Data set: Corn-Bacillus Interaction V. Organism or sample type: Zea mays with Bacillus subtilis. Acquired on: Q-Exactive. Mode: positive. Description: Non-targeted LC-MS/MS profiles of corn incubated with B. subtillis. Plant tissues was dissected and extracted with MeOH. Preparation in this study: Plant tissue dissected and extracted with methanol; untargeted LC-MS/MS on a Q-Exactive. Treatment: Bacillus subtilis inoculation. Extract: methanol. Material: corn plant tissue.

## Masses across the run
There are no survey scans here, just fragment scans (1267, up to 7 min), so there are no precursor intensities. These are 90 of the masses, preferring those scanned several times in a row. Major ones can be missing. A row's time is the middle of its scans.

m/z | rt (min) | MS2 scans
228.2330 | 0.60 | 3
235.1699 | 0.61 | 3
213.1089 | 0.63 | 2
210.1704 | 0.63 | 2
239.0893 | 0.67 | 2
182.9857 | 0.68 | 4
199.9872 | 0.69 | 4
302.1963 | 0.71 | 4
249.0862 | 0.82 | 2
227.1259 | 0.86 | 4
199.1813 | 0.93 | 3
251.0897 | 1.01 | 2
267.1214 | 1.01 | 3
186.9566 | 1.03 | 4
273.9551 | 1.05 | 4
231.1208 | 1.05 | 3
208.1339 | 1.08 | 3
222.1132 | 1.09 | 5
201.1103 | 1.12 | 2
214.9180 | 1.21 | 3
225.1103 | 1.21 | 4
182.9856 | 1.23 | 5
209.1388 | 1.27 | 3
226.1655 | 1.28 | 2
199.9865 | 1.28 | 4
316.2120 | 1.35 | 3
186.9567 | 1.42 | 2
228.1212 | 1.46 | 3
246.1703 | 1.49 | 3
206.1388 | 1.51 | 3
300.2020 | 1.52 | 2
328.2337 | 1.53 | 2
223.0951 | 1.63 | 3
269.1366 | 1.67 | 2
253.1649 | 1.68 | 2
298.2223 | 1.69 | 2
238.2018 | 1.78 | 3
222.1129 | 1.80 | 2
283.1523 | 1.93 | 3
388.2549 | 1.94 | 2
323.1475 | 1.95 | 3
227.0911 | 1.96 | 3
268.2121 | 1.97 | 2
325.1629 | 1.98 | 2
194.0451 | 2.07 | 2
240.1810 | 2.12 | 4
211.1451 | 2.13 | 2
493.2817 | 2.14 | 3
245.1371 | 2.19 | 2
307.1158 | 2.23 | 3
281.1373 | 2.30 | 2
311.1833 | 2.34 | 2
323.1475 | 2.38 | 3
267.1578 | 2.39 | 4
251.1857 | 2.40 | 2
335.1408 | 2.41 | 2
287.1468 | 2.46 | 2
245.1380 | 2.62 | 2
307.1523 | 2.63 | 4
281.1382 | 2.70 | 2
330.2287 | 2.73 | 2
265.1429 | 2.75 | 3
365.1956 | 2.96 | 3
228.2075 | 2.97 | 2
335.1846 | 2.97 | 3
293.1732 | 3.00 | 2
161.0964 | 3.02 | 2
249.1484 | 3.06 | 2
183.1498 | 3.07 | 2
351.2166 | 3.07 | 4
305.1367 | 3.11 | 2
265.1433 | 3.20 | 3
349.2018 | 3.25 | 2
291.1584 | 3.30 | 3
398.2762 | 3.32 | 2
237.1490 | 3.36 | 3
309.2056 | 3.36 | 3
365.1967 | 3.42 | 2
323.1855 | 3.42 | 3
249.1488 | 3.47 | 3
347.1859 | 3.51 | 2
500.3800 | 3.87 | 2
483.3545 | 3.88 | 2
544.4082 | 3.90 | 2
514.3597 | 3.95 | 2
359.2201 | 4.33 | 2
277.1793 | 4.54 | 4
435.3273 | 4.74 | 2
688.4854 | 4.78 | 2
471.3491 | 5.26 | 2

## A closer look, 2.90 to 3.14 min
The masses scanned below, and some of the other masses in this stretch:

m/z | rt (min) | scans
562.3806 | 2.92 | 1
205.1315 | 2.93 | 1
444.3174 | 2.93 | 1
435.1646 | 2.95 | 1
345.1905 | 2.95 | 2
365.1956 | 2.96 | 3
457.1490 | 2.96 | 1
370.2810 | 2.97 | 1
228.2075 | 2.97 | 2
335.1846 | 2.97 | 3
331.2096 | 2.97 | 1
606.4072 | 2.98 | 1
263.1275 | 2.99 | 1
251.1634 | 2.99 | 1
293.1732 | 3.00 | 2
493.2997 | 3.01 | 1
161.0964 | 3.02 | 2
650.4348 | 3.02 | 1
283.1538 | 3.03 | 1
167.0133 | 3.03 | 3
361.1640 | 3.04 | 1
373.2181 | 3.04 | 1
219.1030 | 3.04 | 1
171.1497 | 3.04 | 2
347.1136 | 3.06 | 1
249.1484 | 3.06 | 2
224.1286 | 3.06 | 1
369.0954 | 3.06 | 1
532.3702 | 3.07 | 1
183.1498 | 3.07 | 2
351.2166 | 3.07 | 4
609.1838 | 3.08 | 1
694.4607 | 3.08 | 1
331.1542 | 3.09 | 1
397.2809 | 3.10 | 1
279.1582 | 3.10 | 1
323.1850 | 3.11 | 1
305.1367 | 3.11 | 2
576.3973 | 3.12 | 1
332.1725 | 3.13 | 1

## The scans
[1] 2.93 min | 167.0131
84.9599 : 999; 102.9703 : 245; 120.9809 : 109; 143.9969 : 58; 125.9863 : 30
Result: Likely inorganic or metal-containing ion. Confidence 0.80.

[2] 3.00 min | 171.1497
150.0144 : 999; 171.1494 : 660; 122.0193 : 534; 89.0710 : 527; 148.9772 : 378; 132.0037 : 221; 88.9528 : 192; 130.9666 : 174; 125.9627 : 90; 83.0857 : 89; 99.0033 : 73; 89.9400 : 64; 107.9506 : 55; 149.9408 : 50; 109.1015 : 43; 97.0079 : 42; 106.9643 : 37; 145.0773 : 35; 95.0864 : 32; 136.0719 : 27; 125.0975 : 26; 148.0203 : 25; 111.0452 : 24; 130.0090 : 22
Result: Best ion formula, uncertain: C9H19N2O+. The call may need more than this one scan. Some main peaks are unassigned, so the spectrum may be mixed.

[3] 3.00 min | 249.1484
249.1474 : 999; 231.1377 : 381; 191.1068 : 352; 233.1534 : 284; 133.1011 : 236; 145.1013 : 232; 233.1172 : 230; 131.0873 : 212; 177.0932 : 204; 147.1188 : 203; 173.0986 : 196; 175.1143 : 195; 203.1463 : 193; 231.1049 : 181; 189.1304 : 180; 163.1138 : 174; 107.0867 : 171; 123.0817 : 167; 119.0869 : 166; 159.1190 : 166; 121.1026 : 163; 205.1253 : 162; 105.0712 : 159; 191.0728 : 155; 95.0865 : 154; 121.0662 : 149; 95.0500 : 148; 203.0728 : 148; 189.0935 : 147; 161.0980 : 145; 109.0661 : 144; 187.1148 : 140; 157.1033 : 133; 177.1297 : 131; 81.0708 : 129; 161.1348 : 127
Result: The ion is C15H21O3+.

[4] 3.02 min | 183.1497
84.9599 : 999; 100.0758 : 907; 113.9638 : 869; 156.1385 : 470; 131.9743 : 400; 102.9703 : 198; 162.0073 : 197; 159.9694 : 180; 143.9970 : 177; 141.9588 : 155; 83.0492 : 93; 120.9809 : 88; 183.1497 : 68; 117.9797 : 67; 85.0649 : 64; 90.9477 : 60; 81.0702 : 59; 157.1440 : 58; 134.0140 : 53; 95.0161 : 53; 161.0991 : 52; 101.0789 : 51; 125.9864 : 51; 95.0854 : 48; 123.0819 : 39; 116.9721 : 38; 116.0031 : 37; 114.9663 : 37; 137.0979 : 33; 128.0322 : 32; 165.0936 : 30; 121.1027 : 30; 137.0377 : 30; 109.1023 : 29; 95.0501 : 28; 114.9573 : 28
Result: The ion is C10H19N2O+. This scan alone may not settle the call. Some main peaks are unassigned, so the spectrum may be mixed.

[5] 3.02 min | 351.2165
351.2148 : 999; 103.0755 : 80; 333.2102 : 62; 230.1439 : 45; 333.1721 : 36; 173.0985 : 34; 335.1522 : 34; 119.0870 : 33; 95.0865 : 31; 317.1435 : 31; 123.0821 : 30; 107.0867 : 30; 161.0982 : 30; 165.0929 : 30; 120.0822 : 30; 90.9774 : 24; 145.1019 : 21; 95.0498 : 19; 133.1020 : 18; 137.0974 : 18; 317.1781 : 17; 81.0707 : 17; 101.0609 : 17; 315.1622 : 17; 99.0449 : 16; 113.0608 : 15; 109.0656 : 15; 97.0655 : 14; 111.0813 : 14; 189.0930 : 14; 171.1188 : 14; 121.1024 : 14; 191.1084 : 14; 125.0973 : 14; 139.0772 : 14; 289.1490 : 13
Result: By mass alone: 145.1019 C11H13+, 133.1020 C10H13+, 111.0813 C7H11O+, 109.0656 C7H9O+, 103.0755 C5H11O2+, 99.0449 C5H7O2+, 97.0655 C6H9O+, 95.0498 C6H7O+, 81.0707 C6H9+.

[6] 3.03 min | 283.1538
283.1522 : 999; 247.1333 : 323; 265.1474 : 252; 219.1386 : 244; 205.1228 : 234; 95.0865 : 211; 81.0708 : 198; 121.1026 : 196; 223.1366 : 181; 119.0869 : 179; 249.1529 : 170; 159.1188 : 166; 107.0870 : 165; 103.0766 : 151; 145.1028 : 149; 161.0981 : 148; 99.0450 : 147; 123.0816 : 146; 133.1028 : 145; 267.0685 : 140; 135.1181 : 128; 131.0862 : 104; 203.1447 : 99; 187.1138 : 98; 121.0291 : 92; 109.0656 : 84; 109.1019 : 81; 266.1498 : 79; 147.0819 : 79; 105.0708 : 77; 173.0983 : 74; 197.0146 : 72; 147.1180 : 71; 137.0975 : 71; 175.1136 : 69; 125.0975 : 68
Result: Precursor loses 2 H2O to 247.1333. By mass alone: 131.0862 C10H11+, 109.1019 C8H13+, 109.0656 C7H9O+.

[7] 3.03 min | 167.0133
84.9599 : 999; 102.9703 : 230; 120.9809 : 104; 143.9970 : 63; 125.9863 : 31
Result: Likely inorganic or metal-containing ion. Confidence 0.80.

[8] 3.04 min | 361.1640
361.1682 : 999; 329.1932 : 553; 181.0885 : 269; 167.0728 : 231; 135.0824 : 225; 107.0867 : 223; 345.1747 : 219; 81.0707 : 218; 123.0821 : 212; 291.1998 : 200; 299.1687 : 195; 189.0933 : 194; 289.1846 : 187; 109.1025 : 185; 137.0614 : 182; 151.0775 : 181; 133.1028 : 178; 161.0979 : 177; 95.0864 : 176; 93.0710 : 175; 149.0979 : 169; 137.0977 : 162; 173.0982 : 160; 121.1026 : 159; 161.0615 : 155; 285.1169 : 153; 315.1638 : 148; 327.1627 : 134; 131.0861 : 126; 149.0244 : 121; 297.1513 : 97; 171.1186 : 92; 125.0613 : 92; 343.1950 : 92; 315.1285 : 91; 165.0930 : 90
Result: By mass alone: 131.0861 C10H11+, 95.0864 C7H11+, 81.0707 C6H9+.

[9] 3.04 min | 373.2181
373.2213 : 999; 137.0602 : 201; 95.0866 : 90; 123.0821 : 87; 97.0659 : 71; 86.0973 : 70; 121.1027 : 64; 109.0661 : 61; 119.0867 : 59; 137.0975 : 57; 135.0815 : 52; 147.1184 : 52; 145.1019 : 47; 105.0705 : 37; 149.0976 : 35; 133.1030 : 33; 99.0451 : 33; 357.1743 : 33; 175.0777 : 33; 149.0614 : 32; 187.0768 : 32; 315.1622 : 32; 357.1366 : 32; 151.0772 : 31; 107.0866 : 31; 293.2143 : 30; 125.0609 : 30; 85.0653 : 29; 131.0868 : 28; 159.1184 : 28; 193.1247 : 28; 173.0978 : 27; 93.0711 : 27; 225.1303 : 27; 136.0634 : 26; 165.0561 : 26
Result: By mass alone: 145.1019 C11H13+, 137.0602 C8H9O2+, 105.0705 C8H9+, 85.0653 C5H9O+.

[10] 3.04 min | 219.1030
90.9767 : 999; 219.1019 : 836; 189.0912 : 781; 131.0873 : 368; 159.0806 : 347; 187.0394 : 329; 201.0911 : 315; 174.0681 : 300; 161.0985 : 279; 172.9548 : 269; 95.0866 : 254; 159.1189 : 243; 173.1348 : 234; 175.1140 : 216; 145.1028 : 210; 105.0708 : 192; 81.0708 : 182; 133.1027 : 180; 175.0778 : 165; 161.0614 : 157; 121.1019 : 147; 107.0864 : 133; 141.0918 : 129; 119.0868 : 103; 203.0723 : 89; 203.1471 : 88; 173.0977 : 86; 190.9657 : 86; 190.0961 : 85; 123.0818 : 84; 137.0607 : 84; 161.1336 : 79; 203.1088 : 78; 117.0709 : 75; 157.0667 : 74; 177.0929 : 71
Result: The ion is C13H15O3+. This scan alone may not settle the call.

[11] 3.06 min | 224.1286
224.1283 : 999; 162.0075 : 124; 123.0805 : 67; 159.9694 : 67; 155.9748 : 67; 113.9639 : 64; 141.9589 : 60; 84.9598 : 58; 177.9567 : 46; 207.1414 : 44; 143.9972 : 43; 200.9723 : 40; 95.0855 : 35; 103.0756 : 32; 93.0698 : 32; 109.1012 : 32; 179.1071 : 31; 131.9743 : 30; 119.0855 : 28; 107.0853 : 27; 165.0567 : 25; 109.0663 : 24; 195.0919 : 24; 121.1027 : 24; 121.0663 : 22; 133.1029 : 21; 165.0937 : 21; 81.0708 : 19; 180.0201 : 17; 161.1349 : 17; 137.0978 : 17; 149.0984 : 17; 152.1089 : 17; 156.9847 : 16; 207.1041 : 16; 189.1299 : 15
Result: Best ion formula, uncertain: C12H18NO3+. The call may need more than this one scan.

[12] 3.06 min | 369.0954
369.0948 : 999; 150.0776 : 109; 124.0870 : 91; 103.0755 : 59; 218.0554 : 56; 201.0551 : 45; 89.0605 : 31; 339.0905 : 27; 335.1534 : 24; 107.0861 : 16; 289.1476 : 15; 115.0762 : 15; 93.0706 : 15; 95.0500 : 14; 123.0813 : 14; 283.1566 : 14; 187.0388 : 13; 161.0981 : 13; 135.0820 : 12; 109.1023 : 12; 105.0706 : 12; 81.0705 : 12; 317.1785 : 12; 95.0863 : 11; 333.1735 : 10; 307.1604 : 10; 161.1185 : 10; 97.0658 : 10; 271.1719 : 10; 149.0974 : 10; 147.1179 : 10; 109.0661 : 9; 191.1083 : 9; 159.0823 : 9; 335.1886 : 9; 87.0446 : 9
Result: The ion is C18H18NaO7+. Another ion of the same compound would help confirm this.

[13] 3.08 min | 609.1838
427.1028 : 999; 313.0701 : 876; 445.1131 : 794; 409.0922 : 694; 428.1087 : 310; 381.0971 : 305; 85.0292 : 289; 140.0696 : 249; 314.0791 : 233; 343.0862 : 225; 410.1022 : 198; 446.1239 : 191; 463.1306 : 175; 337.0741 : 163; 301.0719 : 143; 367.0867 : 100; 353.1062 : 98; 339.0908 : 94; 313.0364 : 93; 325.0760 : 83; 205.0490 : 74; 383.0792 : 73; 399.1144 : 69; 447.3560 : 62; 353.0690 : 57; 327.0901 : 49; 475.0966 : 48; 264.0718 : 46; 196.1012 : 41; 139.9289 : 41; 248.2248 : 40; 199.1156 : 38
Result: Tentatively COc1cc2oc(-c3ccc(O)c(O)c3)cc(=O)c2c(O)c1C1OC(CO)C(O)C(O)C1OC1OC(C)C(O)C(O)C1O or a related isomer (C28H32O15, [M+H]+). Confidence 0.51. Class: Flavonoids.
Peaks:
85.0292: C4H5O2+
205.0490: C11H9O4+
301.0719: C16H13O6+
313.0701: C17H13O6+
314.0791: C17H14O6+•
325.0760: C11H17O11+
343.0862: C11H19O12+
367.0867: C13H19O12+
381.0971: C21H17O7+
399.1144: C14H23O13+
427.1028: C22H19O9+
445.1131: C22H21O10+

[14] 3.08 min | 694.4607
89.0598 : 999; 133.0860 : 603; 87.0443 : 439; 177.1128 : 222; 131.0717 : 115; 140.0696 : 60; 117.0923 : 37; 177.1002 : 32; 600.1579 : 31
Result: Likely formula C31H64O15 ([M+NH4]+, ion C31H68NO15+). Confidence 0.84.
Peaks:
87.0443: C4H7O2+
89.0598: C4H9O2+
133.0860: C6H13O3+
177.1128: C8H17O4+

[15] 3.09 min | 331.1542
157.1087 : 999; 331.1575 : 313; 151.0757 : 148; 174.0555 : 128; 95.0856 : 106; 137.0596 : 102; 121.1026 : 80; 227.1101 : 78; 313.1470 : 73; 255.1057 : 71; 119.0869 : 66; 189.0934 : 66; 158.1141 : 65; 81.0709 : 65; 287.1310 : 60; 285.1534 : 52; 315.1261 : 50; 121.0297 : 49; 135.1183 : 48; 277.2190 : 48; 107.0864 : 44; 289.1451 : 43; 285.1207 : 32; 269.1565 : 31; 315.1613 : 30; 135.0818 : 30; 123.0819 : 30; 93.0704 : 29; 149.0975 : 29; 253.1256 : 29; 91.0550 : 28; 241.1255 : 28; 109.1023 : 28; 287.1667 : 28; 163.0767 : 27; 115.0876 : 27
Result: The ion is C19H23O5+. This scan alone may not settle the call. Some main peaks are unassigned, so the spectrum may be mixed.

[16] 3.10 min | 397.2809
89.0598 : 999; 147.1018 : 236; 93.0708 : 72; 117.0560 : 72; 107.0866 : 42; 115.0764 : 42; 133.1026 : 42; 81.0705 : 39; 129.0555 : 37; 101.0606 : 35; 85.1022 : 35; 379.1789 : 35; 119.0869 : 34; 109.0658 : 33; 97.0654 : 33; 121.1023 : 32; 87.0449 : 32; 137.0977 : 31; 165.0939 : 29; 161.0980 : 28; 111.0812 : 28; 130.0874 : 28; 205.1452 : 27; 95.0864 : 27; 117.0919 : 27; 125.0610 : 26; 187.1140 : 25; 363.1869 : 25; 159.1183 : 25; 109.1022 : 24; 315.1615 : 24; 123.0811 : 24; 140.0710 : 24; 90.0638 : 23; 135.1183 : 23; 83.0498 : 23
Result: The ion is C19H41O8+. Another ion of the same compound would help confirm this. Confidence 0.94.
Peaks:
89.0598: C4H9O2+
93.0708: C7H9+
107.0866: C8H11+
115.0764: C6H11O2+
147.1018: C7H15O3+

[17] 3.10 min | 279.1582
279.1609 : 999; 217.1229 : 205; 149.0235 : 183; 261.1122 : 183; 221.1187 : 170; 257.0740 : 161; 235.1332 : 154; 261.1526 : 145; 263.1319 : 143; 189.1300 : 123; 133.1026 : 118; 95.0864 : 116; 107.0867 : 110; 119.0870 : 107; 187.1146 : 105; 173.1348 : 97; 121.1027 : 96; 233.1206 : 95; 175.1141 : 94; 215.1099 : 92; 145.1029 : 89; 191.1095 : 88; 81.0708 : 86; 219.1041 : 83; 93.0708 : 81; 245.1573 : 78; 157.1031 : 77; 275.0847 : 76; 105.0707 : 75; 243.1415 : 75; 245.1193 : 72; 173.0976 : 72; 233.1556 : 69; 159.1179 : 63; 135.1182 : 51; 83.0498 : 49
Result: Best ion formula, uncertain: C16H23O4+. This scan alone may not settle the call.

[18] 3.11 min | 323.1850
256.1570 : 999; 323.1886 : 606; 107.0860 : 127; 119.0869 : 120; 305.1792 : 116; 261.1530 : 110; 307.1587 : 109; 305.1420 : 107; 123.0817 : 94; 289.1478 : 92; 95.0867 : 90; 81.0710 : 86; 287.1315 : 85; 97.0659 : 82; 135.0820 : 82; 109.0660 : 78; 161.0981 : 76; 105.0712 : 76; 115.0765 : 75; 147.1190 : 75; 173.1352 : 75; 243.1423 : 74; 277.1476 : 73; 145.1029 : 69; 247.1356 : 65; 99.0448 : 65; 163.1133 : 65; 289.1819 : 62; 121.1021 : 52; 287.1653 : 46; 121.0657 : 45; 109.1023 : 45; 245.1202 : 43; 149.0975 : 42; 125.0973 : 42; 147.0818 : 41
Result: By mass alone: 107.0860 C8H11+, 99.0448 C5H7O2+.

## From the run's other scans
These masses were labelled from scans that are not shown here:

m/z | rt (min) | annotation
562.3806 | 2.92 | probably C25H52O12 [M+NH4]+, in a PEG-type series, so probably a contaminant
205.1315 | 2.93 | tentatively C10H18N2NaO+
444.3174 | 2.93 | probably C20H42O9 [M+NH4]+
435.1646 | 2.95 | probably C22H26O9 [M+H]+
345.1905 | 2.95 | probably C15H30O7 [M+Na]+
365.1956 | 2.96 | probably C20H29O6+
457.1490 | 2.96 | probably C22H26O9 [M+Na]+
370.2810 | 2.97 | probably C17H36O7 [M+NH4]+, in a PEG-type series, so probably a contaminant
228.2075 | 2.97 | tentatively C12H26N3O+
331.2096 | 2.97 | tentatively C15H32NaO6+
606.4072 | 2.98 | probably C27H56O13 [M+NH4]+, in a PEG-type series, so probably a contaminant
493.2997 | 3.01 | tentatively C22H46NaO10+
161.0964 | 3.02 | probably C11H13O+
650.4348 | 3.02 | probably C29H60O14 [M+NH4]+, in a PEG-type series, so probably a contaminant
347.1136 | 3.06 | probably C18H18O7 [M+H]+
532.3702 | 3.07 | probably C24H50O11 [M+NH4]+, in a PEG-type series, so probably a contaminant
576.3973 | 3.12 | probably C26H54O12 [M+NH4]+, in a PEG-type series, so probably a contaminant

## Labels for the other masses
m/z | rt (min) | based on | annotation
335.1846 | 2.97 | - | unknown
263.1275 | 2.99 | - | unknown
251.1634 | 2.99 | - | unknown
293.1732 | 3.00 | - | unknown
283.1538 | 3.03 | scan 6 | unknown
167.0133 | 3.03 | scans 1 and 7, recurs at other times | probably an inorganic or metal-containing ion (perhaps background, or a peak's tail)
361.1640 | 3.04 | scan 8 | unknown
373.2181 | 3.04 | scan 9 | unknown
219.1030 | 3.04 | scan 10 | probably C13H15O3+
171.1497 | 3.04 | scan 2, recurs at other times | tentatively C9H19N2O+ (the spectrum may be mixed) (perhaps background, or a peak's tail)
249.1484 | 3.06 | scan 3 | probably C15H21O3+
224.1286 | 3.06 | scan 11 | tentatively C12H18NO3+
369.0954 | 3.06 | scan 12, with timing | probably [M+Na]+ of the molecule that gives 347.1136 (C18H18O7)
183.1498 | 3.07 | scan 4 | probably C10H19N2O+ (the spectrum may be mixed)
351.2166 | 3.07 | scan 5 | unknown
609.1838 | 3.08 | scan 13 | tentatively COc1cc2oc(-c3ccc(O)c(O)c3)cc(=O)c2c(O)c1C1OC(CO)C(O)C(O)C1OC1OC(C)C(O)C(O)C1O or an isomer, C28H32O15 [M+H]+
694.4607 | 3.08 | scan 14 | probably C31H64O15 [M+NH4]+, in a PEG-type series, so probably a contaminant
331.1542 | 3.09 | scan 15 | probably C19H23O5+ (the spectrum may be mixed)
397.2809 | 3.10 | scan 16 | probably C19H41O8+
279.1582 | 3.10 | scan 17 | tentatively C16H23O4+
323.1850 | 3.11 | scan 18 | unknown
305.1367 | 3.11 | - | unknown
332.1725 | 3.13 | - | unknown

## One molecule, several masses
- At 3.06 min, 2 masses probably come from one molecule, C18H18O7: 347.1136 [M+H]+ and 369.0954 [M+Na]+.